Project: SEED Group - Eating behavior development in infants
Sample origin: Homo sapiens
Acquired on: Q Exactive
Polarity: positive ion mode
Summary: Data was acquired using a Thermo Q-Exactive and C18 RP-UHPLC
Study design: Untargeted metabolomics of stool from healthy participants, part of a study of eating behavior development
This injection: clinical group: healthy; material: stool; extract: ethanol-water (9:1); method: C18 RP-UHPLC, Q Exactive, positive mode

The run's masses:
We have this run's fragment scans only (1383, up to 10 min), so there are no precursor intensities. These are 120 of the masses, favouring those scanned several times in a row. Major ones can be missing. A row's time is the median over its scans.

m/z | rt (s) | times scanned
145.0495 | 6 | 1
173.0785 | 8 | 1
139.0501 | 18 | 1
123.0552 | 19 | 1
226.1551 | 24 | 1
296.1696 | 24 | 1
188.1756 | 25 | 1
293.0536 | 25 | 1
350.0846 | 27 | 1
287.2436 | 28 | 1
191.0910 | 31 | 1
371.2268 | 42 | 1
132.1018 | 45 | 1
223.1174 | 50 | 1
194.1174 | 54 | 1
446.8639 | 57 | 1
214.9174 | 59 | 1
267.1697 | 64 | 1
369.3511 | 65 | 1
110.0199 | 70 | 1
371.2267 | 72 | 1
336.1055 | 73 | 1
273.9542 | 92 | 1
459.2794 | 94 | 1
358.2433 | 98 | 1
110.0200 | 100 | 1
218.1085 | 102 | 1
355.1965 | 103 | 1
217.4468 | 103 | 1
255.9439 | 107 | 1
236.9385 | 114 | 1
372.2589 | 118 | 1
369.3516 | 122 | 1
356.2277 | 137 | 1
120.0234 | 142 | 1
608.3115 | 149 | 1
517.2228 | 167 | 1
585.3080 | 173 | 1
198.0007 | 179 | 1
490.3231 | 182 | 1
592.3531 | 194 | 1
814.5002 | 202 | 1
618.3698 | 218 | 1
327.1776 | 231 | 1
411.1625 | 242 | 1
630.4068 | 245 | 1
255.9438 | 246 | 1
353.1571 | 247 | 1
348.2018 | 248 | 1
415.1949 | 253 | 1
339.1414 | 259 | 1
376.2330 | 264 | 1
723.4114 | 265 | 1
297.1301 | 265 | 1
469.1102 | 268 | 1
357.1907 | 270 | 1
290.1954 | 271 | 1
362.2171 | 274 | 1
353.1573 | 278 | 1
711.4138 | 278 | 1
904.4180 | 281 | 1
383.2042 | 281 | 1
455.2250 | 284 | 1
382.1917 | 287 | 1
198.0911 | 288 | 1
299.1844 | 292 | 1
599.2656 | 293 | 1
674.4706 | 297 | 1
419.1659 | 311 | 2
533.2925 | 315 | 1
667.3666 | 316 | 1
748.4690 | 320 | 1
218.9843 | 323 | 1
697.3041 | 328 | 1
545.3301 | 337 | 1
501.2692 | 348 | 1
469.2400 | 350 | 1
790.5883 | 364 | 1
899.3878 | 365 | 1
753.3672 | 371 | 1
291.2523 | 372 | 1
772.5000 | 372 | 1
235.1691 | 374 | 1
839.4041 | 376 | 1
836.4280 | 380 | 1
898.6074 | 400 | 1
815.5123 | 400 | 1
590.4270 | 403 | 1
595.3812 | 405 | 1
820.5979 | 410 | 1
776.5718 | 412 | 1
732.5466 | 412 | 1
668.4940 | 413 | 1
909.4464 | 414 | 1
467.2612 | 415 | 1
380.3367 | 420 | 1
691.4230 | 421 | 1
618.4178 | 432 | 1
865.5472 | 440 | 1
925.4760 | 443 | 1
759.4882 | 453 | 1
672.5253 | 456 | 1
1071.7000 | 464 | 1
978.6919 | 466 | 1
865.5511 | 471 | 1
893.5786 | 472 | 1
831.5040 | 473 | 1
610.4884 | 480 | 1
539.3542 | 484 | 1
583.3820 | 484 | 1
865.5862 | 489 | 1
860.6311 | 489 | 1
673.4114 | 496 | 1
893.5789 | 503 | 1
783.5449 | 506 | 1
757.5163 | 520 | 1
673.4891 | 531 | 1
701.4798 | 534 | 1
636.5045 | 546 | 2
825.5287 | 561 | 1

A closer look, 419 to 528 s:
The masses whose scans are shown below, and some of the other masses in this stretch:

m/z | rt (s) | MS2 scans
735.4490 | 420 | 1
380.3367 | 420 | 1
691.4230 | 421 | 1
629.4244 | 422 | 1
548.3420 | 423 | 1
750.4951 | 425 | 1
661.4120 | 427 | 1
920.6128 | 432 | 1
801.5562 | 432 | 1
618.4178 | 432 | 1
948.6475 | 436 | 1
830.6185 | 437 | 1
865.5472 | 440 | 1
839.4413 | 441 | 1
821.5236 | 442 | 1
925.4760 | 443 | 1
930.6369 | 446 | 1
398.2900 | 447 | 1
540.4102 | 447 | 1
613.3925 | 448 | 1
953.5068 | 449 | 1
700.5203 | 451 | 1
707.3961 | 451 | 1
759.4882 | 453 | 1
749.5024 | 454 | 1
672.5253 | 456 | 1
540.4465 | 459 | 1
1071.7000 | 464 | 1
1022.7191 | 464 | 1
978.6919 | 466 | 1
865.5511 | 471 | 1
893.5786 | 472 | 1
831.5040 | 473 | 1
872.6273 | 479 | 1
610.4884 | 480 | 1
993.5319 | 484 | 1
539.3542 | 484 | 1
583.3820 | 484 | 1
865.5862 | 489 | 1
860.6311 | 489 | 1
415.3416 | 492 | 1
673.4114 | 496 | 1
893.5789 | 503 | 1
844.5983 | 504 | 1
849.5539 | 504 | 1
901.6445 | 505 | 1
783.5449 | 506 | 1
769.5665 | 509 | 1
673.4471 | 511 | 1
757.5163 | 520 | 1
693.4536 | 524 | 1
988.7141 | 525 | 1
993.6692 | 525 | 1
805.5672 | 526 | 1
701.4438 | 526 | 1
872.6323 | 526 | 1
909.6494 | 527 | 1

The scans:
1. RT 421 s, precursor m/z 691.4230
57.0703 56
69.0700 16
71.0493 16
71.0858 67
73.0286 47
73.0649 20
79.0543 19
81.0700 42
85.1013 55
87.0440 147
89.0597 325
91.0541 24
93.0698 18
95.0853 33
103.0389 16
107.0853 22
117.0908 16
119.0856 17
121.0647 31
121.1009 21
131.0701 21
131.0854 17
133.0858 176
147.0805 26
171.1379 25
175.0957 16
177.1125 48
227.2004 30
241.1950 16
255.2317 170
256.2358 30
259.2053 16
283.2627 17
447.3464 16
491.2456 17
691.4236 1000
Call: C33H64NaO13+; most likely C33H64O13 as [M+Na]+. No structure assigned. Likely class: Carboxylic acids and derivatives. Another ion of the same compound would help confirm this.
Annotated peaks: 57.0703 = C4H9+ | 69.0700 = C5H9+ | 71.0493 = C4H7O+ | 71.0858 = C5H11+ | 73.0286 = C3H5O2+ | 73.0649 = C4H9O+ | 79.0543 = C6H7+ | 81.0700 = C6H9+ | 85.1013 = C6H13+ | 87.0440 = C4H7O2+ | 89.0597 = C4H9O2+ | 91.0541 = C7H7+ | 93.0698 = C7H9+ | 95.0853 = C7H11+ | 103.0389 = C4H7O3+ | 107.0853 = C8H11+ | 117.0908 = C6H13O2+ | 119.0856 = C9H11+ | 121.0647 = C8H9O+ | 121.1009 = C9H13+ | 131.0701 = C6H11O3+ | 131.0854 = C10H11+ | 147.0805 = C10H11O+ | 171.1379 = C10H19O2+ | 175.0957 = C8H15O4+ | 177.1125 = C8H17O4+ | 227.2004 = C14H27O2+ | 241.1950 = C18H25+ | 255.2317 = C16H31O2+ | 259.2053 = C18H27O+ | 283.2627 = C18H35O2+ | 491.2456 = C21H40NaO11+ | 691.4236 = precursor

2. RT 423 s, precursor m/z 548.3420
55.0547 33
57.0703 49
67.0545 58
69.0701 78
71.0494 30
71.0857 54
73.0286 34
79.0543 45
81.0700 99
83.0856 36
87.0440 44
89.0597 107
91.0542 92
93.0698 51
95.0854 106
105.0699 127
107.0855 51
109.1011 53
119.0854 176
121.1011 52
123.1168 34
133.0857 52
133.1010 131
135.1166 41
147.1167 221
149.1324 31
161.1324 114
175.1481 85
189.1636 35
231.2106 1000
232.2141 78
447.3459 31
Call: Ion formula probably C27H50NO10+.
Annotated peaks: 57.0703 = C4H9+ | 67.0545 = C5H7+ | 69.0701 = C5H9+ | 71.0857 = C5H11+ | 79.0543 = C6H7+ | 81.0700 = C6H9+ | 87.0440 = C4H7O2+ | 89.0597 = C4H9O2+ | 91.0542 = C7H7+ | 93.0698 = C7H9+ | 95.0854 = C7H11+ | 105.0699 = C8H9+ | 107.0855 = C8H11+ | 109.1011 = C8H13+ | 119.0854 = C9H11+ | 121.1011 = C9H13+ | 135.1166 = C10H15+ | 147.1167 = C11H15+ | 161.1324 = C12H17+ | 175.1481 = C13H19+ | 231.2106 = C17H27+

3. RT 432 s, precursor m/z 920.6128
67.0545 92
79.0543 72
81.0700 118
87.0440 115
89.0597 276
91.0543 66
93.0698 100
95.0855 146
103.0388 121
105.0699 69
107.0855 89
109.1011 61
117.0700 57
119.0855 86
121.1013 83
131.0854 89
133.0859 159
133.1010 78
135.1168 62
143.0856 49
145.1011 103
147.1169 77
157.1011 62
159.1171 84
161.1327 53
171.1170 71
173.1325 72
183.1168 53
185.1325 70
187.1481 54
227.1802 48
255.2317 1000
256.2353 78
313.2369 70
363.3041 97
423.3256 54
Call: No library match. No confident formula. Low-mass fragments fit 173.1325 C13H17+, 171.1170 C13H15+, 161.1327 C12H17+, 159.1171 C12H15+, 157.1011 C12H13+, 147.1169 C11H15+, 145.1011 C11H13+, 135.1168 C10H15+, 131.0854 C10H11+, 121.1013 C9H13+, 119.0855 C9H11+, 117.0700 C9H9+, 109.1011 C8H13+, 107.0855 C8H11+, 105.0699 C8H9+, 103.0388 C4H7O3+, 95.0855 C7H11+, 93.0698 C7H9+, 91.0543 C7H7+, 89.0597 C4H9O2+, 87.0440 C4H7O2+, 81.0700 C6H9+, 79.0543 C6H7+, 67.0545 C5H7+. Possible markers: 89.0597 (polyethylene glycol unit).

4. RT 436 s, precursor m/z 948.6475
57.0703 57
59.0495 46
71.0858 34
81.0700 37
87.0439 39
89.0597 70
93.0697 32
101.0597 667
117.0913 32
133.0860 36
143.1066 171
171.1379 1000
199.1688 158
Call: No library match. No confident formula. Low-mass fragments fit 171.1379 C10H19O2+, 143.1066 C8H15O2+, 101.0597 C5H9O2+, 89.0597 C4H9O2+, 57.0703 C4H9+.

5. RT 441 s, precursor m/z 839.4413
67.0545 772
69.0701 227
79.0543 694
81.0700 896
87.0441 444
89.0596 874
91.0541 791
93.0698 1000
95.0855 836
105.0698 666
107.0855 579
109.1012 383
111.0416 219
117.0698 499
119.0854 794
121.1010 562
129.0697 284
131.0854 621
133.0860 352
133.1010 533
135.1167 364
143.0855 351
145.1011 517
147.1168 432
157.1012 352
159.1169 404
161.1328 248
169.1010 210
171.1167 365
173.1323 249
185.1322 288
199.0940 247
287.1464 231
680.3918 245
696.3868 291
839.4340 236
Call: Best formula C43H66O16 as [M+H]+; not identified further.
Annotated peaks: 67.0545 = C5H7+ | 69.0701 = C5H9+ | 79.0543 = C6H7+ | 81.0700 = C6H9+ | 87.0441 = C4H7O2+ | 89.0596 = C4H9O2+ | 91.0541 = C7H7+ | 93.0698 = C7H9+ | 95.0855 = C7H11+ | 105.0698 = C8H9+ | 107.0855 = C8H11+ | 109.1012 = C8H13+ | 117.0698 = C9H9+ | 119.0854 = C9H11+ | 121.1010 = C9H13+ | 129.0697 = C10H9+ | 131.0854 = C10H11+ | 135.1167 = C10H15+ | 143.0855 = C11H11+ | 145.1011 = C11H13+ | 147.1168 = C11H15+ | 157.1012 = C12H13+ | 159.1169 = C12H15+ | 161.1328 = C12H17+ | 169.1010 = C13H13+ | 171.1167 = C13H15+ | 173.1323 = C13H17+ | 185.1322 = C14H17+ | 680.3918 = C40H56O9+• | 696.3868 = C40H56O10+• | 839.4340 = precursor

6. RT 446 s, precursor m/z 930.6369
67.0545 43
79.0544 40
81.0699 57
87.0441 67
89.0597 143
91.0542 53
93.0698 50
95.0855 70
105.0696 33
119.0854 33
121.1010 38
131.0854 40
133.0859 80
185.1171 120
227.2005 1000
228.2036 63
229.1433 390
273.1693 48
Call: C46H92NO17+; most likely C46H88O17 as [M+NH4]+. No structure assigned.
Structure candidates for C46H88O17 [M+NH4]+, most likely first: CCCCCCCCCCCC(=O)OCCOCCOCCOCCOCCOCCOCCOCCOCCOCCOCCOCCOC(=O)CCCCCCCCC(=O)O (in silico), p=0.21 | none of these, p=0.79
Annotated peaks: 67.0545 = C5H7+ | 79.0544 = C6H7+ | 81.0699 = C6H9+ | 87.0441 = C4H7O2+ | 89.0597 = C4H9O2+ | 91.0542 = C7H7+ | 93.0698 = C7H9+ | 95.0855 = C7H11+ | 185.1171 = C10H17O3+ | 227.2005 = C14H27O2+ | 229.1433 = C12H21O4+ | 273.1693 = C14H25O5+

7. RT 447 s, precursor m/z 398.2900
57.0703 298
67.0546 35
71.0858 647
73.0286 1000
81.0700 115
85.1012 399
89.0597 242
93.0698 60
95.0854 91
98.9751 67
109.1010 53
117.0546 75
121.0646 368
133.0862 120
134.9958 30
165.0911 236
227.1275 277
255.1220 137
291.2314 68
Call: Composition C22H40NO5+; not identified further.
Annotated peaks: 57.0703 = C4H9+ | 71.0858 = C5H11+ | 73.0286 = C3H5O2+ | 81.0700 = C6H9+ | 85.1012 = C6H13+ | 93.0698 = C7H9+ | 95.0854 = C7H11+ | 109.1010 = C8H13+ | 117.0546 = C5H9O3+ | 121.0646 = C8H9O+ | 165.0911 = C10H13O2+ | 227.1275 = C12H19O4+ loss of C10H21NO | 255.1220 = C13H19O5+ loss of C9H21N | 291.2314 = C19H31O2+ loss of C3H9NO3

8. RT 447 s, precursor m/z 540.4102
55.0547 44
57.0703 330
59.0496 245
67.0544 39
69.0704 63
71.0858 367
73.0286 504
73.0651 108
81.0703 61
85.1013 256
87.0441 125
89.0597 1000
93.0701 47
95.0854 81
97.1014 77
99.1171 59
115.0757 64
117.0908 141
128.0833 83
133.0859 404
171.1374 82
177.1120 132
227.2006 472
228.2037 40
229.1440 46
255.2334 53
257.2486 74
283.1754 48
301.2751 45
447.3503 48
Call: C27H58NO9+; most likely C27H54O9 as [M+NH4]+. No structure assigned.
Structure candidates for C27H54O9 [M+NH4]+, most likely first: CCCCCCCCCCCCOCCOCCOCCOCCOCCOCCOCCOC=O (in silico), p=0.18 | none of these, p=0.82
Annotated peaks: 55.0547 = C4H7+ | 57.0703 = C4H9+ | 59.0496 = C3H7O+ | 69.0704 = C5H9+ | 71.0858 = C5H11+ | 73.0286 = C3H5O2+ | 73.0651 = C4H9O+ | 81.0703 = C6H9+ | 85.1013 = C6H13+ | 87.0441 = C4H7O2+ | 89.0597 = C4H9O2+ | 93.0701 = C7H9+ | 95.0854 = C7H11+ | 97.1014 = C7H13+ | 99.1171 = C7H15+ | 115.0757 = C6H11O2+ | 117.0908 = C6H13O2+ | 171.1374 = C10H19O2+ | 177.1120 = C8H17O4+ | 227.2006 = C14H27O2+ | 229.1440 = C12H21O4+ | 283.1754 = C12H27O7+

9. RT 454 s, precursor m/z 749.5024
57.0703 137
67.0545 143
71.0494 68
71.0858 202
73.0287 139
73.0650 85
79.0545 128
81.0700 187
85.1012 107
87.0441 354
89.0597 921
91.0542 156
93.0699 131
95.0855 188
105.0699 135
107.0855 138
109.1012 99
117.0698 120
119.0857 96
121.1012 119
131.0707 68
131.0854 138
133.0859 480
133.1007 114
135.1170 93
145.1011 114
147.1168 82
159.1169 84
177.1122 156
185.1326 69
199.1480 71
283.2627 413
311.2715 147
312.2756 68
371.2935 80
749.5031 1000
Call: C37H74NaO13+; most likely C37H74O13 as [M+Na]+. No structure assigned. Another ion of the same compound would help confirm this.
Annotated peaks: 57.0703 = C4H9+ | 67.0545 = C5H7+ | 71.0494 = C4H7O+ | 71.0858 = C5H11+ | 73.0287 = C3H5O2+ | 73.0650 = C4H9O+ | 79.0545 = C6H7+ | 81.0700 = C6H9+ | 85.1012 = C6H13+ | 87.0441 = C4H7O2+ | 89.0597 = C4H9O2+ | 91.0542 = C7H7+ | 93.0699 = C7H9+ | 95.0855 = C7H11+ | 105.0699 = C8H9+ | 107.0855 = C8H11+ | 109.1012 = C8H13+ | 117.0698 = C9H9+ | 119.0857 = C9H11+ | 121.1012 = C9H13+ | 131.0707 = C6H11O3+ | 131.0854 = C10H11+ | 135.1170 = C10H15+ | 145.1011 = C11H13+ | 147.1168 = C11H15+ | 159.1169 = C12H15+ | 177.1122 = C8H17O4+ | 185.1326 = C14H17+ | 199.1480 = C15H19+ | 283.2627 = C18H35O2+ | 371.2935 = C25H39O2+ | 749.5031 = precursor

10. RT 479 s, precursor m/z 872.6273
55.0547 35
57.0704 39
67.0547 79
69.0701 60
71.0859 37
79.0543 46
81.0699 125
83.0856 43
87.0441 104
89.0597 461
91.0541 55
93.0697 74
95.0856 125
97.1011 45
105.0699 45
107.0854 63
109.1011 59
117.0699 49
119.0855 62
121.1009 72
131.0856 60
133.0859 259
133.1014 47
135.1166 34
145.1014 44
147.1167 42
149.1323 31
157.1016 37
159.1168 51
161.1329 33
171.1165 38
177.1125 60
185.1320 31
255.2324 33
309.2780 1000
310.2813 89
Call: C44H90NO15+; most likely C44H86O15 as [M+NH4]+. No structure assigned.
Structure candidates for C44H86O15 [M+NH4]+, most likely first: CCCCCCCCC=CCCCCCCCC(=O)OCCOCCOCCOCCOCCOCCOCCOCCOCCOCCOCCOCCOCCO (in silico), p=0.19 | none of these, p=0.81
Annotated peaks: 67.0547 = C5H7+ | 69.0701 = C5H9+ | 79.0543 = C6H7+ | 81.0699 = C6H9+ | 83.0856 = C6H11+ | 87.0441 = C4H7O2+ | 89.0597 = C4H9O2+ | 91.0541 = C7H7+ | 93.0697 = C7H9+ | 95.0856 = C7H11+ | 97.1011 = C7H13+ | 105.0699 = C8H9+ | 107.0854 = C8H11+ | 109.1011 = C8H13+ | 117.0699 = C9H9+ | 119.0855 = C9H11+ | 121.1009 = C9H13+ | 131.0856 = C10H11+ | 145.1014 = C11H13+ | 147.1167 = C11H15+ | 159.1168 = C12H15+ | 177.1125 = C8H17O4+ | 309.2780 = C20H37O2+

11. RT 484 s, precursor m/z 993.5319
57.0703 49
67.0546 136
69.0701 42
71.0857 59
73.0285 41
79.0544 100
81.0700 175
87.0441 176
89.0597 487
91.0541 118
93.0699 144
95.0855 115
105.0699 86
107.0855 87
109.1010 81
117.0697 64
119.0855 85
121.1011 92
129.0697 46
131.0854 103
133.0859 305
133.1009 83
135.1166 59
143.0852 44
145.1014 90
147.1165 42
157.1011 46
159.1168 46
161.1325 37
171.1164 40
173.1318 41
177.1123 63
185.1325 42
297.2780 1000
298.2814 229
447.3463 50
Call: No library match. No confident formula. Low-mass fragments fit 145.1014 C11H13+, 135.1166 C10H15+, 131.0854 C10H11+, 121.1011 C9H13+, 119.0855 C9H11+, 117.0697 C9H9+, 109.1010 C8H13+, 107.0855 C8H11+, 105.0699 C8H9+, 95.0855 C7H11+, 93.0699 C7H9+, 91.0541 C7H7+, 89.0597 C4H9O2+, 87.0441 C4H7O2+, 81.0700 C6H9+, 79.0544 C6H7+, 71.0857 C5H11+, 67.0546 C5H7+. Possible markers: 89.0597 (polyethylene glycol unit).

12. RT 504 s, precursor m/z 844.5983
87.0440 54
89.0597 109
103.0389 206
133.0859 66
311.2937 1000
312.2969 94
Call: [M+NH4]+ of C42H82O15; a weak lead is CCCCCCCCCCCCCCCCCC(=O)OCCOCCOCCOCCOCCOCCOCCOCCOCCOCCOCCOCC(=O)O or something close to it. Likely class: Carboxylic acids and derivatives.
Annotated peaks: 87.0440 = C4H7O2+ | 89.0597 = C4H9O2+ | 103.0389 = C4H7O3+ | 311.2937 = C20H39O2+

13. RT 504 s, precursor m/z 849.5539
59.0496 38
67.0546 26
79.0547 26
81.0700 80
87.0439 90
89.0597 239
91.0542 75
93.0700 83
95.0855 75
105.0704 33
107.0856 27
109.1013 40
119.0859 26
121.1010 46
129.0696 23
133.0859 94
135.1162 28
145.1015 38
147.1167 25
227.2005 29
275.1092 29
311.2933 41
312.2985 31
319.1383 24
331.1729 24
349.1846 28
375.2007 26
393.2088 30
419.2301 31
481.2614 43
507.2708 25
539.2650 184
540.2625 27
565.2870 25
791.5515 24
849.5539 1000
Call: Elutes with scan 12, and together they fit one molecule, C42H82O15, as [M+NH4]+ there and [M+Na]+ here. The ion is then C42H82NaO15+.
Structure candidates for C42H82O15 [M+Na]+, most likely first: CCCCCCCCCCCCCCCCCC(=O)OCCOCCOCCOCCOCCOCCOCCOCCOCCOCCOCCOCC(=O)O, p=0.49 | none of these, p=0.51
Annotated peaks: 59.0496 = C3H7O+ | 67.0546 = C5H7+ | 79.0547 = C6H7+ | 81.0700 = C6H9+ | 87.0439 = C4H7O2+ | 89.0597 = C4H9O2+ | 91.0542 = C7H7+ | 93.0700 = C7H9+ | 95.0855 = C7H11+ | 105.0704 = C8H9+ | 107.0856 = C8H11+ | 109.1013 = C8H13+ | 119.0859 = C9H11+ | 121.1010 = C9H13+ | 129.0696 = C10H9+ | 135.1162 = C10H15+ | 145.1015 = C11H13+ | 147.1167 = C11H15+ | 227.2005 = C14H27O2+ | 275.1092 = C10H20NaO7+ | 319.1383 = C14H23O8+ | 331.1729 = C14H28NaO7+ | 349.1846 = C16H29O8+ | 375.2007 = C18H31O8+ | 393.2088 = C16H34NaO9+ | 481.2614 = C20H42NaO11+ | 849.5539 = precursor

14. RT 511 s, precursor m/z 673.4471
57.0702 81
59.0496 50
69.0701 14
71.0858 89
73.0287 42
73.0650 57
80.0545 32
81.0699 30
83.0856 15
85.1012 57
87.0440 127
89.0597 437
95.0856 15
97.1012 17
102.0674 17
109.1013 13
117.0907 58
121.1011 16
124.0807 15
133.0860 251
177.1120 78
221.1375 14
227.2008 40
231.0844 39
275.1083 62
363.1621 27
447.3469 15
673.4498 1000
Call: Ion formula probably C34H66NaO11+. A better scan would help confirm this.
Structure candidates for C34H66O11 [M+Na]+, most likely first: CCCCCCCCCCCCCCCCCC(=O)OCCOCCOCCOCCOCCOCCOCCOCC(=O)O, p=0.21 | none of these, p=0.79
Annotated peaks: 57.0702 = C4H9+ | 59.0496 = C3H7O+ | 71.0858 = C5H11+ | 73.0287 = C3H5O2+ | 73.0650 = C4H9O+ | 81.0699 = C6H9+ | 85.1012 = C6H13+ | 87.0440 = C4H7O2+ | 89.0597 = C4H9O2+ | 117.0907 = C6H13O2+ | 177.1120 = C8H17O4+ | 227.2008 = C14H27O2+ | 231.0844 = C8H16NaO6+ | 363.1621 = C14H28NaO9+ | 673.4498 = precursor

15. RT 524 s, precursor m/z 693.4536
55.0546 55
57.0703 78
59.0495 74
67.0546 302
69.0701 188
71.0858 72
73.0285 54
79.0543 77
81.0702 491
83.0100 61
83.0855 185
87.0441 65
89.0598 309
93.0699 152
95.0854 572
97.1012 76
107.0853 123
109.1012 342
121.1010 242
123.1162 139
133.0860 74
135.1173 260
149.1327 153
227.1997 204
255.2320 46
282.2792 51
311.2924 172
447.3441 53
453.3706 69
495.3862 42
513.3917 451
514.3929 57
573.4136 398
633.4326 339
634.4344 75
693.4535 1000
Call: C37H66NaO10+; most likely C37H66O10 as [M+Na]+. No structure assigned.
Annotated peaks: 55.0546 = C4H7+ | 57.0703 = C4H9+ | 59.0495 = C3H7O+ | 67.0546 = C5H7+ | 69.0701 = C5H9+ | 71.0858 = C5H11+ | 73.0285 = C3H5O2+ | 79.0543 = C6H7+ | 81.0702 = C6H9+ | 83.0100 = C2H4NaO2+ | 83.0855 = C6H11+ | 87.0441 = C4H7O2+ | 93.0699 = C7H9+ | 95.0854 = C7H11+ | 97.1012 = C7H13+ | 107.0853 = C8H11+ | 109.1012 = C8H13+ | 121.1010 = C9H13+ | 123.1162 = C9H15+ | 135.1173 = C10H15+ | 149.1327 = C11H17+ | 227.1997 = C14H27O2+ | 255.2320 = C16H31O2+ | 447.3441 = C26H48NaO4+ | 453.3706 = C29H50NaO2+ | 513.3917 = C31H54NaO4+ loss of C6H12O6 | 633.4326 = C35H62NaO8+ loss of C2H4O2 | 693.4535 = precursor

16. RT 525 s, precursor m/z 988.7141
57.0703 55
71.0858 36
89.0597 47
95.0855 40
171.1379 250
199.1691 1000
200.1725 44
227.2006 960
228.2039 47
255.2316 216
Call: C50H102NO17+; most likely C50H98O17 as [M+NH4]+. No structure assigned.
Structure candidates for C50H98O17 [M+NH4]+, most likely first: CCCCCCCCCCCC(=O)OCCOCCOCCOCCOCCOCCOCCOCCOCCOCCOCCOCCOCCOCCOC(=O)CCCCCCCCC (in silico), p=0.16 | none of these, p=0.84
Annotated peaks: 57.0703 = C4H9+ | 89.0597 = C4H9O2+ | 95.0855 = C7H11+ | 171.1379 = C10H19O2+ | 199.1691 = C12H23O2+ | 227.2006 = C14H27O2+ | 255.2316 = C16H31O2+

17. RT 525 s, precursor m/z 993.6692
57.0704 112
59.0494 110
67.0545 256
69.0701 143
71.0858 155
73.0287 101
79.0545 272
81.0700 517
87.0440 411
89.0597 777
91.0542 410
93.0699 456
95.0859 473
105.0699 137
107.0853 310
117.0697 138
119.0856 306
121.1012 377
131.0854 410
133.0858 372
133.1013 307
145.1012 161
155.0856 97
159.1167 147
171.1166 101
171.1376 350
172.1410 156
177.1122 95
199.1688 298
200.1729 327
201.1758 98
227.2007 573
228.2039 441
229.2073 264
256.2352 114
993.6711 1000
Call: Elutes with scan 16, and together they fit one molecule, C50H98O17, as [M+NH4]+ there and [M+Na]+ here. So this ion is probably C50H98NaO17+.
Annotated peaks: 57.0704 = C4H9+ | 59.0494 = C3H7O+ | 67.0545 = C5H7+ | 69.0701 = C5H9+ | 71.0858 = C5H11+ | 73.0287 = C3H5O2+ | 79.0545 = C6H7+ | 81.0700 = C6H9+ | 87.0440 = C4H7O2+ | 89.0597 = C4H9O2+ | 91.0542 = C7H7+ | 93.0699 = C7H9+ | 95.0859 = C7H11+ | 105.0699 = C8H9+ | 107.0853 = C8H11+ | 117.0697 = C9H9+ | 119.0856 = C9H11+ | 121.1012 = C9H13+ | 131.0854 = C10H11+ | 145.1012 = C11H13+ | 155.0856 = C12H11+ | 159.1167 = C12H15+ | 171.1166 = C13H15+ | 171.1376 = C10H19O2+ | 177.1122 = C8H17O4+ | 199.1688 = C12H23O2+ | 227.2007 = C14H27O2+ | 993.6711 = precursor

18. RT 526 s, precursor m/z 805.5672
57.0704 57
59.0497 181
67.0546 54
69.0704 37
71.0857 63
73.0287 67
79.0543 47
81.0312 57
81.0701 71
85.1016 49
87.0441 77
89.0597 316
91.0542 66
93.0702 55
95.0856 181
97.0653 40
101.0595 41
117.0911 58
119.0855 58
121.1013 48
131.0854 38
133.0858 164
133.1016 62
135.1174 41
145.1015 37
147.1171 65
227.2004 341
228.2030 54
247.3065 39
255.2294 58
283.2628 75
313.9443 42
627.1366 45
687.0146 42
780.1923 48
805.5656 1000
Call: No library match. No confident formula. Low-mass fragments fit 147.1171 C11H15+, 145.1015 C11H13+, 131.0854 C10H11+, 121.1013 C9H13+, 119.0855 C9H11+, 117.0911 C6H13O2+, 101.0595 C5H9O2+, 97.0653 C6H9O+, 95.0856 C7H11+, 93.0702 C7H9+, 91.0542 C7H7+, 89.0597 C4H9O2+, 87.0441 C4H7O2+, 85.1016 C6H13+, 81.0701 C6H9+, 79.0543 C6H7+, 73.0287 C3H5O2+, 71.0857 C5H11+, 69.0704 C5H9+, 67.0546 C5H7+, 59.0497 C3H7O+, 57.0704 C4H9+. Possible markers: 91.0542 (benzyl or tropylium), 89.0597 (polyethylene glycol unit).

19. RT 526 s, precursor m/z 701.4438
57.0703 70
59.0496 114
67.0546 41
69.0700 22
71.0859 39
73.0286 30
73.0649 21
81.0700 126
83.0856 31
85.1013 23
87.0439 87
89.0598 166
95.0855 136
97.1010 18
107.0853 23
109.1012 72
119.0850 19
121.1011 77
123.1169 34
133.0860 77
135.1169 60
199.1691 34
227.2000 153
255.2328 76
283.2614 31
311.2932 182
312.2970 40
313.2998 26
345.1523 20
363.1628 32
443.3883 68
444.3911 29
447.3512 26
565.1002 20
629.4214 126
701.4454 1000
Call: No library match. No confident formula. Low-mass fragments fit 135.1169 C10H15+, 123.1169 C9H15+, 121.1011 C9H13+, 119.0850 C9H11+, 109.1012 C8H13+, 107.0853 C8H11+, 97.1010 C7H13+, 95.0855 C7H11+, 89.0598 C4H9O2+, 87.0439 C4H7O2+, 85.1013 C6H13+, 83.0856 C6H11+, 81.0700 C6H9+, 73.0649 C4H9O+, 73.0286 C3H5O2+, 71.0859 C5H11+, 69.0700 C5H9+, 67.0546 C5H7+, 59.0496 C3H7O+, 57.0703 C4H9+. Possible markers: 89.0598 (polyethylene glycol unit).

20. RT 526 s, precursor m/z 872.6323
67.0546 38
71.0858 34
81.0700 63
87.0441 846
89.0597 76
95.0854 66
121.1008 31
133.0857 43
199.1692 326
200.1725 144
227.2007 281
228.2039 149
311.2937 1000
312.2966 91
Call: Ion formula probably C44H90NO15+.
Structure candidates for C44H86O15 [M+NH4]+, most likely first: CCCCCCCCCCCCCCCCCC(=O)OCCOCCOCCOCCOCCOCCOCCOCCOCCOCCOCCOCCOC(C)=O, p=0.43 | none of these, p=0.57
Annotated peaks: 81.0700 = C6H9+ | 87.0441 = C4H7O2+ | 89.0597 = C4H9O2+ | 95.0854 = C7H11+ | 199.1692 = C12H23O2+ | 227.2007 = C14H27O2+ | 311.2937 = C20H39O2+

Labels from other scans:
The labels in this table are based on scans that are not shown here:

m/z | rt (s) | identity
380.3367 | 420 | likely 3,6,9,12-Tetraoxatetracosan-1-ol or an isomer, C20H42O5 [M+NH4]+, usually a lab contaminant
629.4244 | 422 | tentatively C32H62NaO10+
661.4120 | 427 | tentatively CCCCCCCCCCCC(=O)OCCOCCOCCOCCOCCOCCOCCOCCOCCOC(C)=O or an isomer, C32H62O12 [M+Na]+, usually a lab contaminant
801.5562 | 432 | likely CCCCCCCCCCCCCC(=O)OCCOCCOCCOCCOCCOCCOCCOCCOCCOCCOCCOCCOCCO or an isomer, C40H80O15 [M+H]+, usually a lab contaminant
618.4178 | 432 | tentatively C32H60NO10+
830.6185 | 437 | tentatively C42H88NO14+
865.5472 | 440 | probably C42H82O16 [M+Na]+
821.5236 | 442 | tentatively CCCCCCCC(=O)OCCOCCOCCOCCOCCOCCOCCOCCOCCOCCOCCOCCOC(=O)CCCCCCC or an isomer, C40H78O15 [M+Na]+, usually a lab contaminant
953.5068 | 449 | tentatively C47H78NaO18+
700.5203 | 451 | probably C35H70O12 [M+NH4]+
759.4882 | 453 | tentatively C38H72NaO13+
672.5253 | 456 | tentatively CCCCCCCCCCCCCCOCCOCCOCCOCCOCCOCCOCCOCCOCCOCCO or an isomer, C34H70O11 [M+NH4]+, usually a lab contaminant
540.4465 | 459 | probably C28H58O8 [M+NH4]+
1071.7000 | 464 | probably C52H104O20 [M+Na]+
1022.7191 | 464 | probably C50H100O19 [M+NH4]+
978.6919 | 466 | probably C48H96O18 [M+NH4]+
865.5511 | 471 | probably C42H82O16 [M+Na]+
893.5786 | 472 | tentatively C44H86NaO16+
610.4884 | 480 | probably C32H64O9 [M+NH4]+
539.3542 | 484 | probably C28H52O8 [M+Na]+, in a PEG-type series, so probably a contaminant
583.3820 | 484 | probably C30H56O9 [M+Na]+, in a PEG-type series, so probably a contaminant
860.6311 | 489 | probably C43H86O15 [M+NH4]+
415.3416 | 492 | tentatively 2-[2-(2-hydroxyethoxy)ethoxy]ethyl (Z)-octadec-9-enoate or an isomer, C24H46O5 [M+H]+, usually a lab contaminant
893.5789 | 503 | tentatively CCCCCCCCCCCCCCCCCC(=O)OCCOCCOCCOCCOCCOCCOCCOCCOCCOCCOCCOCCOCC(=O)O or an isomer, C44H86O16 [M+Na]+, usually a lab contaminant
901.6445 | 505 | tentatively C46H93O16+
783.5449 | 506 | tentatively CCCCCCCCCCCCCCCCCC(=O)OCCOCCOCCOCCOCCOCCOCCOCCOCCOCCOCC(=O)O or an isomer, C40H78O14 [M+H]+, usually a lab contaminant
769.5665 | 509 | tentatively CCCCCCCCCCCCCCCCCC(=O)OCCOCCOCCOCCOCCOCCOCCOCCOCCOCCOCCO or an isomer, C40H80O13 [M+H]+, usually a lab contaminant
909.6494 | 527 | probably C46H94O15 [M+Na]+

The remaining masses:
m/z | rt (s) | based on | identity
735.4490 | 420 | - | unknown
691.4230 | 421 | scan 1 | probably C33H64O13 [M+Na]+
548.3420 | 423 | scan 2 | tentatively C27H50NO10+
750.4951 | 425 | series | probably a PEG-type polymer or detergent, in a series with steps of C2H4O
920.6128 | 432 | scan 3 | unknown
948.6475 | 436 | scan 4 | unknown
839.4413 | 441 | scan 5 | probably C43H66O16 [M+H]+
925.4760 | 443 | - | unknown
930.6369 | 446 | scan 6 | probably C46H88O17 [M+NH4]+
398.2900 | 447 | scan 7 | C22H40NO5+
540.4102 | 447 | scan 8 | probably C27H54O9 [M+NH4]+
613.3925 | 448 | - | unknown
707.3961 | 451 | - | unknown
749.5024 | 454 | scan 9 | probably C37H74O13 [M+Na]+
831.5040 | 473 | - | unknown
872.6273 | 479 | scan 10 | probably C44H86O15 [M+NH4]+
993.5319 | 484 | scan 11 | unknown
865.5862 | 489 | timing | probably [M+Na]+ of the molecule that gives 860.6311 (C43H86O15)
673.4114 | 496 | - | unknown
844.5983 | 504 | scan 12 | tentatively CCCCCCCCCCCCCCCCCC(=O)OCCOCCOCCOCCOCCOCCOCCOCCOCCOCCOCCOCC(=O)O or an isomer, C42H82O15 [M+NH4]+, usually a lab contaminant
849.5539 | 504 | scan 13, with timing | probably [M+Na]+ of the molecule that gives 844.5983 (C42H82O15), usually a lab contaminant
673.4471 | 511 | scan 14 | tentatively C34H66NaO11+
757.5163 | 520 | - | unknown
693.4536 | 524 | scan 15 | probably C37H66O10 [M+Na]+
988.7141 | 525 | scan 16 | probably C50H98O17 [M+NH4]+
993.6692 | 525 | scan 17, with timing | probably [M+Na]+ of the molecule that gives 988.7141 (C50H98O17)
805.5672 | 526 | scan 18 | unknown
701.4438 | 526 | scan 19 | unknown
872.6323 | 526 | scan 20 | tentatively C44H90NO15+

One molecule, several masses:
- At 489 s, 2 masses probably come from one molecule, C43H86O15: 860.6311 [M+NH4]+ and 865.5862 [M+Na]+.
- At 504 s, 2 masses probably come from one molecule, tentatively CCCCCCCCCCCCCCCCCC(=O)OCCOCCOCCOCCOCCOCCOCCOCCOCCOCCOCCOCC(=O)O or an isomer (C42H82O15), usually a lab contaminant: 844.5983 [M+NH4]+ and 849.5539 [M+Na]+.
- At 525 s, 2 masses probably come from one molecule, C50H98O17: 988.7141 [M+NH4]+ and 993.6692 [M+Na]+.